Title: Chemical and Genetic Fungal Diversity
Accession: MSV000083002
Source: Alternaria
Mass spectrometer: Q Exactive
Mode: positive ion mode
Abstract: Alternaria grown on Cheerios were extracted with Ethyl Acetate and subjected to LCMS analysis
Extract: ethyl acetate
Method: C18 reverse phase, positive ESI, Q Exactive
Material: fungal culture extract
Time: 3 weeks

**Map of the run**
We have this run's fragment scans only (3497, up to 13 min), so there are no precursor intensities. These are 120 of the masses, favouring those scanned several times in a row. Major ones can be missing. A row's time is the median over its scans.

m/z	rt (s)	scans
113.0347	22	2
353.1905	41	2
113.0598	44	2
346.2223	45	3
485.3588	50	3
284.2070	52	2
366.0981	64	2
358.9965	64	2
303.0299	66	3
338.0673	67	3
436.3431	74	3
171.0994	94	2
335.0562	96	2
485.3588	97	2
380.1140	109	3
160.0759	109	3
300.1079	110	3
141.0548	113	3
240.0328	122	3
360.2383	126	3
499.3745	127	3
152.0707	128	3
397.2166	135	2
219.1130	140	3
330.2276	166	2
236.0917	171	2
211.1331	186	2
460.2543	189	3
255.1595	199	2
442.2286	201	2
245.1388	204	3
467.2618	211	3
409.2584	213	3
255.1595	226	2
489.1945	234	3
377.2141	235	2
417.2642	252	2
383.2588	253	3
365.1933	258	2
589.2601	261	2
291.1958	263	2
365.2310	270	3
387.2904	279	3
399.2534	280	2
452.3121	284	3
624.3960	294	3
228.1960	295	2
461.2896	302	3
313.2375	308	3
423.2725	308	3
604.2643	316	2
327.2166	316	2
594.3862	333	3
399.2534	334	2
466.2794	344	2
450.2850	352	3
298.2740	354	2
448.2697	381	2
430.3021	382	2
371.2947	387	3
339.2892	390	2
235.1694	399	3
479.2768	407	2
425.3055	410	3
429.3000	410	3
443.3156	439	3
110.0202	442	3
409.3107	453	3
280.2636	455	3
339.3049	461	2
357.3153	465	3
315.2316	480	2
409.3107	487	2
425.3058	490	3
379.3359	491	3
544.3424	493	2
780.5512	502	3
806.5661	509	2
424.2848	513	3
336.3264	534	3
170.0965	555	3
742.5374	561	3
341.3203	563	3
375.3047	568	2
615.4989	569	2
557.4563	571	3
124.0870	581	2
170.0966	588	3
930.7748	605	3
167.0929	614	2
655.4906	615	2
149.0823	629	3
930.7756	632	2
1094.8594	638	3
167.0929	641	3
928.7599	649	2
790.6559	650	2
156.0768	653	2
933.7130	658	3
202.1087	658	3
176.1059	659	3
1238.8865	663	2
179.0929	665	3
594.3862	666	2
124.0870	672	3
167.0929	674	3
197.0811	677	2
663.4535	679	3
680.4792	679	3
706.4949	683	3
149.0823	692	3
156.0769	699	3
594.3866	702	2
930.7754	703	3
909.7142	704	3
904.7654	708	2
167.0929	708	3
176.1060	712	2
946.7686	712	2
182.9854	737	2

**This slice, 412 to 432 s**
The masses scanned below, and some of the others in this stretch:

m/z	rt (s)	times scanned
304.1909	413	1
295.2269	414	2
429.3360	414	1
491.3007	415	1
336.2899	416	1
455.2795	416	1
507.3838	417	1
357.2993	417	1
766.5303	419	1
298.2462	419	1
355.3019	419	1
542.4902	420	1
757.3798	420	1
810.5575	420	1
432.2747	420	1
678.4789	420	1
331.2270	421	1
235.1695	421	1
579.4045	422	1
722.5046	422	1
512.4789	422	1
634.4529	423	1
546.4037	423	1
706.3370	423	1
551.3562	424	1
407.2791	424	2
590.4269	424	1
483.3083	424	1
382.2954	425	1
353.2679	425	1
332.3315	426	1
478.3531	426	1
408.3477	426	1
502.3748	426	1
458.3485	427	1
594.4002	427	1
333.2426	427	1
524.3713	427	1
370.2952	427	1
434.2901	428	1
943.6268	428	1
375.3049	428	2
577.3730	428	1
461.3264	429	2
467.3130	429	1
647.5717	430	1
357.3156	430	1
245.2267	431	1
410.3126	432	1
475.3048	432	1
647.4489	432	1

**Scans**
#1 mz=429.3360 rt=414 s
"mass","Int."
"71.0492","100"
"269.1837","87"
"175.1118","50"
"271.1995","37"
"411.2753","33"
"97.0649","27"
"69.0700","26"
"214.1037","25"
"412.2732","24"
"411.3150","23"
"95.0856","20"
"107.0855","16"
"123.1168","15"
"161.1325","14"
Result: Best ion formula, uncertain: C28H45O3+.
Annotated peaks:
175.1118 C12H15O+
161.1325 C12H17+
107.0855 C8H11+
97.0649 C6H9O+
95.0856 C7H11+
71.0492 C4H7O+
69.0700 C5H9+

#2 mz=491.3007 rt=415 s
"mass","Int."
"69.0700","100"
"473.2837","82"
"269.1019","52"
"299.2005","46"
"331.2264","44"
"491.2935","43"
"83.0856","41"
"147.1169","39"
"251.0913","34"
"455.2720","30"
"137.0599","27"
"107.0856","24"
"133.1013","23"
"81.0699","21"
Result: The ion is C28H43O7+.
Annotated peaks:
331.2264 C21H31O3+
299.2005 C20H27O2+
269.1019 C13H17O6+
251.0913 C13H15O5+
147.1169 C11H15+
137.0599 C8H9O2+
107.0856 C8H11+
83.0856 C6H11+
81.0699 C6H9+
69.0700 C5H9+

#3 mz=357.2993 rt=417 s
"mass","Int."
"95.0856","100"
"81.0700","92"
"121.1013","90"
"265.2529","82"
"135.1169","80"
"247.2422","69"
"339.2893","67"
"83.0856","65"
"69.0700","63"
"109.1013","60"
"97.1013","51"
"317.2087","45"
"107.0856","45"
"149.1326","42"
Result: Lipid MG 18:1 (C21H40O4, [M+H]+); chains and positions are not fixed.
Annotated peaks:
339.2893 C21H39O3+
265.2529 C18H33O+
247.2422 C18H31+
149.1326 C11H17+
135.1169 C10H15+
109.1013 C8H13+
107.0856 C8H11+
97.1013 C7H13+
95.0856 C7H11+
83.0856 C6H11+
81.0700 C6H9+
69.0700 C5H9+

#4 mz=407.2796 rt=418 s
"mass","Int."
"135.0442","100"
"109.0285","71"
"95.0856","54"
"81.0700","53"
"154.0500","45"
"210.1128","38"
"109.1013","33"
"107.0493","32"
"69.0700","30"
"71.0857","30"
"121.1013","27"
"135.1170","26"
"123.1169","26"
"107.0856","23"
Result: Best ion formula, uncertain: C24H39O5+. Another ion of the same compound would help confirm this.
Annotated peaks:
135.1170 C10H15+
135.0442 C8H7O2+
109.1013 C8H13+
109.0285 C6H5O2+
107.0856 C8H11+
107.0493 C7H7O+
95.0856 C7H11+
81.0700 C6H9+
71.0857 C5H11+
69.0700 C5H9+

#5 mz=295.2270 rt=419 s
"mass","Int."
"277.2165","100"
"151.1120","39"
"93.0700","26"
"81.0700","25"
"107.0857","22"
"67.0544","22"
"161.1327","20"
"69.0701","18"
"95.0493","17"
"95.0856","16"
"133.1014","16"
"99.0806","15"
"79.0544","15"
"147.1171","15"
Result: Tentatively the lipid FA 18:3;O (C18H30O3, [M+H]+).
Annotated peaks:
277.2165 C18H29O2+
161.1327 C12H17+
151.1120 C10H15O+
147.1171 C11H15+
107.0857 C8H11+
99.0806 C6H11O+
95.0856 C7H11+
95.0493 C6H7O+
93.0700 C7H9+
81.0700 C6H9+
79.0544 C6H7+
69.0701 C5H9+
67.0544 C5H7+

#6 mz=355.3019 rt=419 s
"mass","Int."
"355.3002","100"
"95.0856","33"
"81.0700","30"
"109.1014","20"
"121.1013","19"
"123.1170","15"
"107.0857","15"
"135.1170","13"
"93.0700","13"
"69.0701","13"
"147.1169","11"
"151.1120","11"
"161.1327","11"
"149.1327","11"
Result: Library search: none. No confident formula. By mass alone: 151.1120 C10H15O+, 149.1327 C11H17+, 147.1169 C11H15+, 135.1170 C10H15+, 109.1014 C8H13+, 107.0857 C8H11+, 95.0856 C7H11+, 93.0700 C7H9+, 81.0700 C6H9+, 69.0701 C5H9+.

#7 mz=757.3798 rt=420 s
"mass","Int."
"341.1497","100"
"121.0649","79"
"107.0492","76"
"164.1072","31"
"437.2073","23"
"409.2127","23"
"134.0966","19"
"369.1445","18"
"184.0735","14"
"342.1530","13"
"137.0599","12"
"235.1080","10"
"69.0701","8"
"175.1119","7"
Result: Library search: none. No confident formula. By mass alone: 164.1072 C10H14NO+, 137.0599 C8H9O2+, 134.0966 C9H12N+, 121.0649 C8H9O+, 107.0492 C7H7O+, 69.0701 C5H9+.

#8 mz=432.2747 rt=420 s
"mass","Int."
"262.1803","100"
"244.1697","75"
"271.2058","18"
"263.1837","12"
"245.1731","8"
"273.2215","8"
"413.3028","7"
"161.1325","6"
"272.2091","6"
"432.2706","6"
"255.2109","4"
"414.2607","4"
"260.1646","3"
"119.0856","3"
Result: Likely formula C25H37NO5 ([M+H]+, ion C25H38NO5+). A better scan would help confirm this.
Annotated peaks:
432.2706 precursor
273.2215 C19H29O+
271.2058 C19H27O+
262.1803 C16H24NO2+
255.2109 C19H27+
244.1697 C16H22NO+
161.1325 C12H17+

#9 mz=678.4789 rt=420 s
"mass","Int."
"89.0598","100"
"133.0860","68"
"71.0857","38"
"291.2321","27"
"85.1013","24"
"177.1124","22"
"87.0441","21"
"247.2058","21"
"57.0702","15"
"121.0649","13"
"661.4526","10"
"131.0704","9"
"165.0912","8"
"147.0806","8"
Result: The ion is C35H68NO11+.
Annotated peaks:
661.4526 C35H65O11+
291.2321 C19H31O2+
247.2058 C17H27O+
177.1124 C8H17O4+
165.0912 C10H13O2+
147.0806 C10H11O+
131.0704 C6H11O3+
121.0649 C8H9O+
89.0598 C4H9O2+
87.0441 C4H7O2+
85.1013 C6H13+
71.0857 C5H11+
57.0702 C4H9+

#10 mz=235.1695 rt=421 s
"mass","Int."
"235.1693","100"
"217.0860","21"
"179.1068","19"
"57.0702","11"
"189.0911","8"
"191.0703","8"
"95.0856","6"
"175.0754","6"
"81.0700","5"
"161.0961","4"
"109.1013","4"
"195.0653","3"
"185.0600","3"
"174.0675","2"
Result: Likely formula C15H22O2 ([M+H]+, ion C15H23O2+).

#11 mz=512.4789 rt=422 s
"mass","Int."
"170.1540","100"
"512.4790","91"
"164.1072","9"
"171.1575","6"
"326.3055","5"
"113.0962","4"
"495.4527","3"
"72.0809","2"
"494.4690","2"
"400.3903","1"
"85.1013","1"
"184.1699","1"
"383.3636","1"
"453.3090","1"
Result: Best ion formula, uncertain: C30H62N3O3+.
Annotated peaks:
512.4790 precursor
326.3055 C20H40NO2+
170.1540 C10H20NO+
164.1072 C10H14NO+
113.0962 C7H13O+

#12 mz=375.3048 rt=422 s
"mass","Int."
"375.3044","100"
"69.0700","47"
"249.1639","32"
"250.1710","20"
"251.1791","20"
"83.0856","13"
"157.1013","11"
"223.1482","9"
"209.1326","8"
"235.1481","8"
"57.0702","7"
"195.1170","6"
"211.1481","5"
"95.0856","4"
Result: The ion is C28H39+.
Annotated peaks:
375.3044 precursor
251.1791 C19H23+
250.1710 C19H22+•
249.1639 C19H21+
235.1481 C18H19+
223.1482 C17H19+
211.1481 C16H19+
209.1326 C16H17+
195.1170 C15H15+
157.1013 C12H13+
95.0856 C7H11+
83.0856 C6H11+
69.0700 C5H9+
57.0702 C4H9+

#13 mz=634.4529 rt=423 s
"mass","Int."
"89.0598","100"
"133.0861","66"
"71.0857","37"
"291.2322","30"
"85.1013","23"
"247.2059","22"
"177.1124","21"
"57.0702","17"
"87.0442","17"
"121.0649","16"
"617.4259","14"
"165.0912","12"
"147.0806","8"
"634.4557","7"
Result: Putatively Nonoxynol-9 (C33H60O10, [M+NH4]+): CCCCCCCCCc1ccc(OCCOCCOCCOCCOCCOCCOCCOCCOCCO)cc1.
Annotated peaks:
634.4557 precursor
617.4259 C33H61O10+
291.2322 C19H31O2+ (*CCOCCOc1ccc(CCCCCCCCC)cc1)
247.2059 C17H27O+ (*CCOc1ccc(CCCCCCCCC)cc1)
177.1124 C8H17O4+ (*CCOCCOCCOCCO)
165.0912 C10H13O2+
147.0806 C10H11O+
121.0649 C8H9O+
89.0598 C4H9O2+ (*CCOCCO)
87.0442 C4H7O2+
85.1013 C6H13+ (*CCCCCC)
71.0857 C5H11+ (*CCCCC)
57.0702 C4H9+ (*CCCC)

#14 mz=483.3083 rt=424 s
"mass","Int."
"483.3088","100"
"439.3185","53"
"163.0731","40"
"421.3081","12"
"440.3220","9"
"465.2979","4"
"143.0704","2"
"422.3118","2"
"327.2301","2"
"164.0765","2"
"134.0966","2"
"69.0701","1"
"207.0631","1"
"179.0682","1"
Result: Likely formula C28H44O5 ([M+Na]+, ion C28H44NaO5+).
Annotated peaks:
483.3088 precursor
465.2979 C28H42NaO4+
439.3185 C27H44NaO3+
421.3081 C27H42NaO2+
163.0731 C8H12NaO2+
143.0704 C7H11O3+

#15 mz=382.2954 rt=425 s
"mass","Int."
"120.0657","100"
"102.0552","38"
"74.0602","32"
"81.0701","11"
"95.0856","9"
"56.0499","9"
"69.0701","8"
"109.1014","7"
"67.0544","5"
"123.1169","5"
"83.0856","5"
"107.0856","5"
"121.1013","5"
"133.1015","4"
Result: The ion is C22H40NO4+.
Annotated peaks:
120.0657 C4H10NO3+
109.1014 C8H13+
107.0856 C8H11+
102.0552 C4H8NO2+
95.0856 C7H11+
83.0856 C6H11+
81.0701 C6H9+
74.0602 C3H8NO+
69.0701 C5H9+
67.0544 C5H7+
56.0499 C3H6N+

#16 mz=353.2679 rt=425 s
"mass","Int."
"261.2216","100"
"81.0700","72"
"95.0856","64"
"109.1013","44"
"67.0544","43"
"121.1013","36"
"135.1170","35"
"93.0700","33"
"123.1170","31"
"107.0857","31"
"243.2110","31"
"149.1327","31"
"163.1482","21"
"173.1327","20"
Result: Lipid MG 18:3 (C21H36O4, [M+H]+); chains and positions are not fixed.
Annotated peaks:
261.2216 C18H29O+
243.2110 C18H27+
173.1327 C13H17+
163.1482 C12H19+
149.1327 C11H17+
135.1170 C10H15+
109.1013 C8H13+
107.0857 C8H11+
95.0856 C7H11+
93.0700 C7H9+
81.0700 C6H9+
67.0544 C5H7+

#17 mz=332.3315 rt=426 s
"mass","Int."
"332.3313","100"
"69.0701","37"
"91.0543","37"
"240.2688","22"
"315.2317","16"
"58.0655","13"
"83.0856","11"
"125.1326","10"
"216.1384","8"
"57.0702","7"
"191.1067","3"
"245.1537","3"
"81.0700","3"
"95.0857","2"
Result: [M]+ of C23H42N; probably Benzyl-dimethyl-tetradecylammonium, CCCCCCCCCCCCCC[N+](C)(C)Cc1ccccc1 or a near isomer.
Annotated peaks:
332.3313 precursor
240.2688 C16H34N+
125.1326 C9H17+
95.0857 C7H11+
91.0543 C7H7+
83.0856 C6H11+
81.0700 C6H9+
69.0701 C5H9+
58.0655 C3H8N+
57.0702 C4H9+

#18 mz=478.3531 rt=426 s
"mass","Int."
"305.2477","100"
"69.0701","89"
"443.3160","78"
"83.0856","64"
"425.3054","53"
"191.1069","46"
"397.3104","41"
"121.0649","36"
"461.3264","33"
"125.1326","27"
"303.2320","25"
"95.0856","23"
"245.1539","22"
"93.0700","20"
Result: Elutes with scan 14, and together they fit one molecule, C28H44O5, as [M+Na]+ there and [M+NH4]+ here. That would make the ion C28H48NO5+.
Annotated peaks:
461.3264 C28H45O5+
443.3160 C28H43O4+
425.3054 C28H41O3+
397.3104 C27H41O2+
305.2477 C20H33O2+
303.2320 C20H31O2+
245.1539 C16H21O2+
191.1069 C12H15O2+
125.1326 C9H17+
121.0649 C8H9O+
95.0856 C7H11+
93.0700 C7H9+
83.0856 C6H11+
69.0701 C5H9+

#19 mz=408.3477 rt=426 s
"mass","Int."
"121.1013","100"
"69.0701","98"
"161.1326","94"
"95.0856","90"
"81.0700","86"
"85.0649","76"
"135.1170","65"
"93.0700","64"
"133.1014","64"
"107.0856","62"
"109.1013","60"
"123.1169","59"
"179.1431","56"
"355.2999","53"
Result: Likely formula C25H42O3 ([M+NH4]+, ion C25H46NO3+).
Annotated peaks:
355.2999 C25H39O+
179.1431 C12H19O+
161.1326 C12H17+
135.1170 C10H15+
109.1013 C8H13+
107.0856 C8H11+
95.0856 C7H11+
93.0700 C7H9+
85.0649 C5H9O+
81.0700 C6H9+
69.0701 C5H9+

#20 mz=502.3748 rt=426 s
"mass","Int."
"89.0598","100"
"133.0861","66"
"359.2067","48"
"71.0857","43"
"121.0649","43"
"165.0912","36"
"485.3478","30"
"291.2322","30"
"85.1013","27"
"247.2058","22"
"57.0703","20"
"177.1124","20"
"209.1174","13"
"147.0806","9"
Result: Likely formula C27H48O7 ([M+NH4]+, ion C27H52NO7+).
Structure candidates for C27H48O7 [M+NH4]+, most likely first:
0.21 CCCCCCC(C)(C)c1ccc(OCCOCCOCCOCCOCCOCCO)cc1
0.14 CCCCCCCCCc1ccc(OCCOCCOCCOCCOCCOCCO)cc1
0.65 none of these
Annotated peaks:
485.3478 C27H49O7+
359.2067 C18H31O7+
247.2058 C17H27O+
209.1174 C12H17O3+
165.0912 C10H13O2+
147.0806 C10H11O+
121.0649 C8H9O+
85.1013 C6H13+
71.0857 C5H11+
57.0703 C4H9+

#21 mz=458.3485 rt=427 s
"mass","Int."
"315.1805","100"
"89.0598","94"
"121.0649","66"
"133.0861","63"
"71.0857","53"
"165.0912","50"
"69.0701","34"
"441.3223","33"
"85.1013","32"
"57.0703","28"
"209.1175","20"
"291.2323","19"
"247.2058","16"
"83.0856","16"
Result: Likely formula C25H44O6 ([M+NH4]+, ion C25H48NO6+).
Structure candidates for C25H44O6 [M+NH4]+, most likely first:
0.28 CCCCCCC(C)(C)c1ccc(OCCOCCOCCOCCOCCO)cc1
0.14 CCCCCCCCCc1ccc(OCCOCCOCCOCCOCCO)cc1
0.58 none of these
Annotated peaks:
441.3223 C25H45O6+
315.1805 C16H27O6+
247.2058 C17H27O+
209.1175 C12H17O3+
165.0912 C10H13O2+
121.0649 C8H9O+
85.1013 C6H13+
83.0856 C6H11+
71.0857 C5H11+
69.0701 C5H9+
57.0703 C4H9+

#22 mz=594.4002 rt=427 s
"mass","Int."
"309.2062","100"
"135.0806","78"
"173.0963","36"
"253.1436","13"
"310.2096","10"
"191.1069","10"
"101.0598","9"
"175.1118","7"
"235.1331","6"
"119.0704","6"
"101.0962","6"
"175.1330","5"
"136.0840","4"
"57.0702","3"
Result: Likely formula C33H52O8 ([M+NH4]+, ion C33H56NO8+).
Structure candidates for C33H52O8 [M+NH4]+, most likely first:
0.21 CCCCOCCOCC(O)COc1ccc(C(C)(C)c2ccc(OCC(O)COCCOCCCC)cc2)cc1 (in silico)
0.79 none of these
Annotated peaks:
309.2062 C18H29O4+
253.1436 C14H21O4+
235.1331 C14H19O3+
191.1069 C12H15O2+
175.1330 C9H19O3+
175.1118 C12H15O+
173.0963 C12H13O+
135.0806 C9H11O+
119.0704 C5H11O3+
101.0962 C6H13O+
101.0598 C5H9O2+

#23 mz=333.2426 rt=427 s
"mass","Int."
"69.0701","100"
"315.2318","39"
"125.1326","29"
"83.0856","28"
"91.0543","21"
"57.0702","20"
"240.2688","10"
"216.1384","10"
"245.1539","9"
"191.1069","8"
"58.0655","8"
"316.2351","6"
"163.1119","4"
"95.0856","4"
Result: The ion is C21H33O3+.
Annotated peaks:
315.2318 C21H31O2+
245.1539 C16H21O2+
191.1069 C12H15O2+
125.1326 C9H17+
91.0543 C7H7+
83.0856 C6H11+
69.0701 C5H9+
57.0702 C4H9+

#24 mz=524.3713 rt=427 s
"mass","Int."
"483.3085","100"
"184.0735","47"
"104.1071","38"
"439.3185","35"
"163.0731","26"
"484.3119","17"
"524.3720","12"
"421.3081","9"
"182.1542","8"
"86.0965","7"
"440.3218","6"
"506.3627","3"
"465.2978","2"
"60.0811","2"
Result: The ion is C26H55NO7P+.

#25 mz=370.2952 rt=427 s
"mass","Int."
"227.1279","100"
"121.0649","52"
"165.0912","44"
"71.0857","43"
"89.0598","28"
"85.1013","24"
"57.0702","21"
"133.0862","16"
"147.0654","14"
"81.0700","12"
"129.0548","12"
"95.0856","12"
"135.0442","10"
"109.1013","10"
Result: Appears at about the same time as scan 16, and together they fit one molecule, C21H36O4, as [M+H]+ there and [M+NH4]+ here. So this ion is probably C21H40NO4+.
Annotated peaks:
227.1279 C12H19O4+
165.0912 C10H13O2+
147.0654 C6H11O4+
135.0442 C8H7O2+
129.0548 C6H9O3+
121.0649 C8H9O+
109.1013 C8H13+
95.0856 C7H11+
85.1013 C6H13+
81.0700 C6H9+
71.0857 C5H11+
57.0702 C4H9+

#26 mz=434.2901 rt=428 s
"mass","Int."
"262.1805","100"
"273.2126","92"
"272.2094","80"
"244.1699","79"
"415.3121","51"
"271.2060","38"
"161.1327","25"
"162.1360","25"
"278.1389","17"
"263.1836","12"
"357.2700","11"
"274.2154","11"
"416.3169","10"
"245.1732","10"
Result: Best ion formula, uncertain: C25H40NO5+. A better scan would help confirm this.

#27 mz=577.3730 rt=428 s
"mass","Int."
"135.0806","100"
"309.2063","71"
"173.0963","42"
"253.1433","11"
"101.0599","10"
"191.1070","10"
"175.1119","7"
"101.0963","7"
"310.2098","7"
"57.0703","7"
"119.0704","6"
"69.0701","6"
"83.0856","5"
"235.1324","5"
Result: Appears at about the same time as scan 22, and the two masses fit one molecule, C33H52O8, as [M+NH4]+ there and [M+H]+ here. The ion is then C33H53O8+.
Structure candidates for C33H52O8 [M+H]+, most likely first:
0.17 CCCCOCCOCC(O)COc1ccc(C(C)(C)c2ccc(OCC(O)COCCOCCCC)cc2)cc1 (in silico)
0.83 none of these
Annotated peaks:
309.2063 C18H29O4+
253.1433 C14H21O4+
235.1324 C14H19O3+
191.1070 C12H15O2+
175.1119 C12H15O+
173.0963 C12H13O+
135.0806 C9H11O+
119.0704 C5H11O3+
101.0963 C6H13O+
101.0599 C5H9O2+
83.0856 C6H11+
69.0701 C5H9+
57.0703 C4H9+

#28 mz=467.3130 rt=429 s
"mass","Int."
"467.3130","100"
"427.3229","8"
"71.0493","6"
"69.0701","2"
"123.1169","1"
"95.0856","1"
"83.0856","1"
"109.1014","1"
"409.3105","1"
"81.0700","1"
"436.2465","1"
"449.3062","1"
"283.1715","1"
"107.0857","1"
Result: Likely formula C28H44O4 ([M+Na]+, ion C28H44NaO4+).
Annotated peaks:
467.3130 precursor
409.3105 C28H41O2+
109.1014 C8H13+
107.0857 C8H11+
95.0856 C7H11+
83.0856 C6H11+
81.0700 C6H9+
71.0493 C4H7O+
69.0701 C5H9+

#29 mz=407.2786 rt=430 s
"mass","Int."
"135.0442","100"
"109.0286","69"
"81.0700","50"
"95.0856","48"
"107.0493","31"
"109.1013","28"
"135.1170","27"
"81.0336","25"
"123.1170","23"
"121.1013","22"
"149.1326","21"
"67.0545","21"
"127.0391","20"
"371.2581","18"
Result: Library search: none. Candidate ion formulas, none certain: C24H39O5+ 0.78. If C24H39O5+: assigned product ions: 371.2581 C24H35O3+, 149.1326 C11H17+, 135.1170 C10H15+, 135.0442 C8H7O2+, 127.0391 C6H7O3+, 109.1013 C8H13+, 109.0286 C6H5O2+, 107.0493 C7H7O+, 95.0856 C7H11+, 81.0700 C6H9+, 81.0336 C5H5O+, 67.0545 C5H7+. Neutral losses: 2 H2O to 371.2581.

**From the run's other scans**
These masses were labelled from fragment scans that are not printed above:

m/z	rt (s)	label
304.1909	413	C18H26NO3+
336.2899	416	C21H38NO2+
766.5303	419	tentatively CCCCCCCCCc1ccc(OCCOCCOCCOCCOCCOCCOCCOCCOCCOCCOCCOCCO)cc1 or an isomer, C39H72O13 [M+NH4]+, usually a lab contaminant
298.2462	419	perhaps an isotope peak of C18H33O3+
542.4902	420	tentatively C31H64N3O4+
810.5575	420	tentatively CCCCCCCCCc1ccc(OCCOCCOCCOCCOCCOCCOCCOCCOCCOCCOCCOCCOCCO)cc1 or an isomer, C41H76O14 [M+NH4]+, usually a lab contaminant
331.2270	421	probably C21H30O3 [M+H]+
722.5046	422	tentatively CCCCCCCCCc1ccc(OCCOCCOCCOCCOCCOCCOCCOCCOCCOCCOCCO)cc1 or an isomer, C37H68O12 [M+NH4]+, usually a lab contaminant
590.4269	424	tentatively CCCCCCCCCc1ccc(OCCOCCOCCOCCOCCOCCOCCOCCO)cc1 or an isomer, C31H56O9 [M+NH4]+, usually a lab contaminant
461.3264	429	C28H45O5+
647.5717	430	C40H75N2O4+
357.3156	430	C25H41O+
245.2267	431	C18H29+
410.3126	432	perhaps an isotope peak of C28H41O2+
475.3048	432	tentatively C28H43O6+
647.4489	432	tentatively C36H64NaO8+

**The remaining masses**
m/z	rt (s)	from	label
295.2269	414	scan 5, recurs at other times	tentatively FA 18:3;O, C18H30O3 [M+H]+ (perhaps background, or a peak's tail)
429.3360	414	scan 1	tentatively C28H45O3+
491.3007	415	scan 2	C28H43O7+
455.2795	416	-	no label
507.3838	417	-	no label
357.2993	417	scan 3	MG 18:1, C21H40O4 [M+H]+
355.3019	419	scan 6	no label
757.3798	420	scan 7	no label
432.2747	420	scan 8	probably C25H37NO5 [M+H]+
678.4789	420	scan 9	C35H68NO11+
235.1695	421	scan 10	probably C15H22O2 [M+H]+
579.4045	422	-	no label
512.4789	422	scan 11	tentatively C30H62N3O3+
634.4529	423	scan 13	putatively Nonoxynol-9, C33H60O10 [M+NH4]+, usually a lab contaminant
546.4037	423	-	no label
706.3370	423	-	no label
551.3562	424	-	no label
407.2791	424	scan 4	tentatively C24H39O5+
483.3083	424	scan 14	probably C28H44O5 [M+Na]+
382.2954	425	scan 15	C22H40NO4+
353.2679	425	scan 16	MG 18:3, C21H36O4 [M+H]+
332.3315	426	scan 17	likely Benzyl-dimethyl-tetradecylammonium or an isomer, C23H42N [M]+, usually a lab contaminant
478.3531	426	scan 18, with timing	probably [M+NH4]+ of the molecule that gives 483.3083 (C28H44O5)
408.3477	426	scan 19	probably C25H42O3 [M+NH4]+
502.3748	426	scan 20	probably C27H48O7 [M+NH4]+
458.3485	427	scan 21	probably C25H44O6 [M+NH4]+
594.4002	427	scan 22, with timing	probably [M+NH4]+ of the molecule that gives 577.3730 (C33H52O8)
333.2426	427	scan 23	C21H33O3+
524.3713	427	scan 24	probably C26H55NO7P+
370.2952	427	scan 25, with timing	probably [M+NH4]+ of the molecule that gives 353.2679 (MG 18:3)
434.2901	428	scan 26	tentatively C25H40NO5+
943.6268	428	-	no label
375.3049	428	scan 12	C28H39+
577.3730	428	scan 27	probably C33H52O8 [M+H]+
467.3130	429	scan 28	probably C28H44O4 [M+Na]+

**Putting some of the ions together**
- At 424 s, 2 masses probably come from one molecule, C28H44O5: 483.3083 [M+Na]+ and 478.3531 [M+NH4]+.
- At 425 s, 2 masses probably come from one molecule, MG 18:3 (C21H36O4): 353.2679 [M+H]+ and 370.2952 [M+NH4]+.
- At 428 s, 2 masses probably come from one molecule, C33H52O8: 577.3730 [M+H]+ and 594.4002 [M+NH4]+.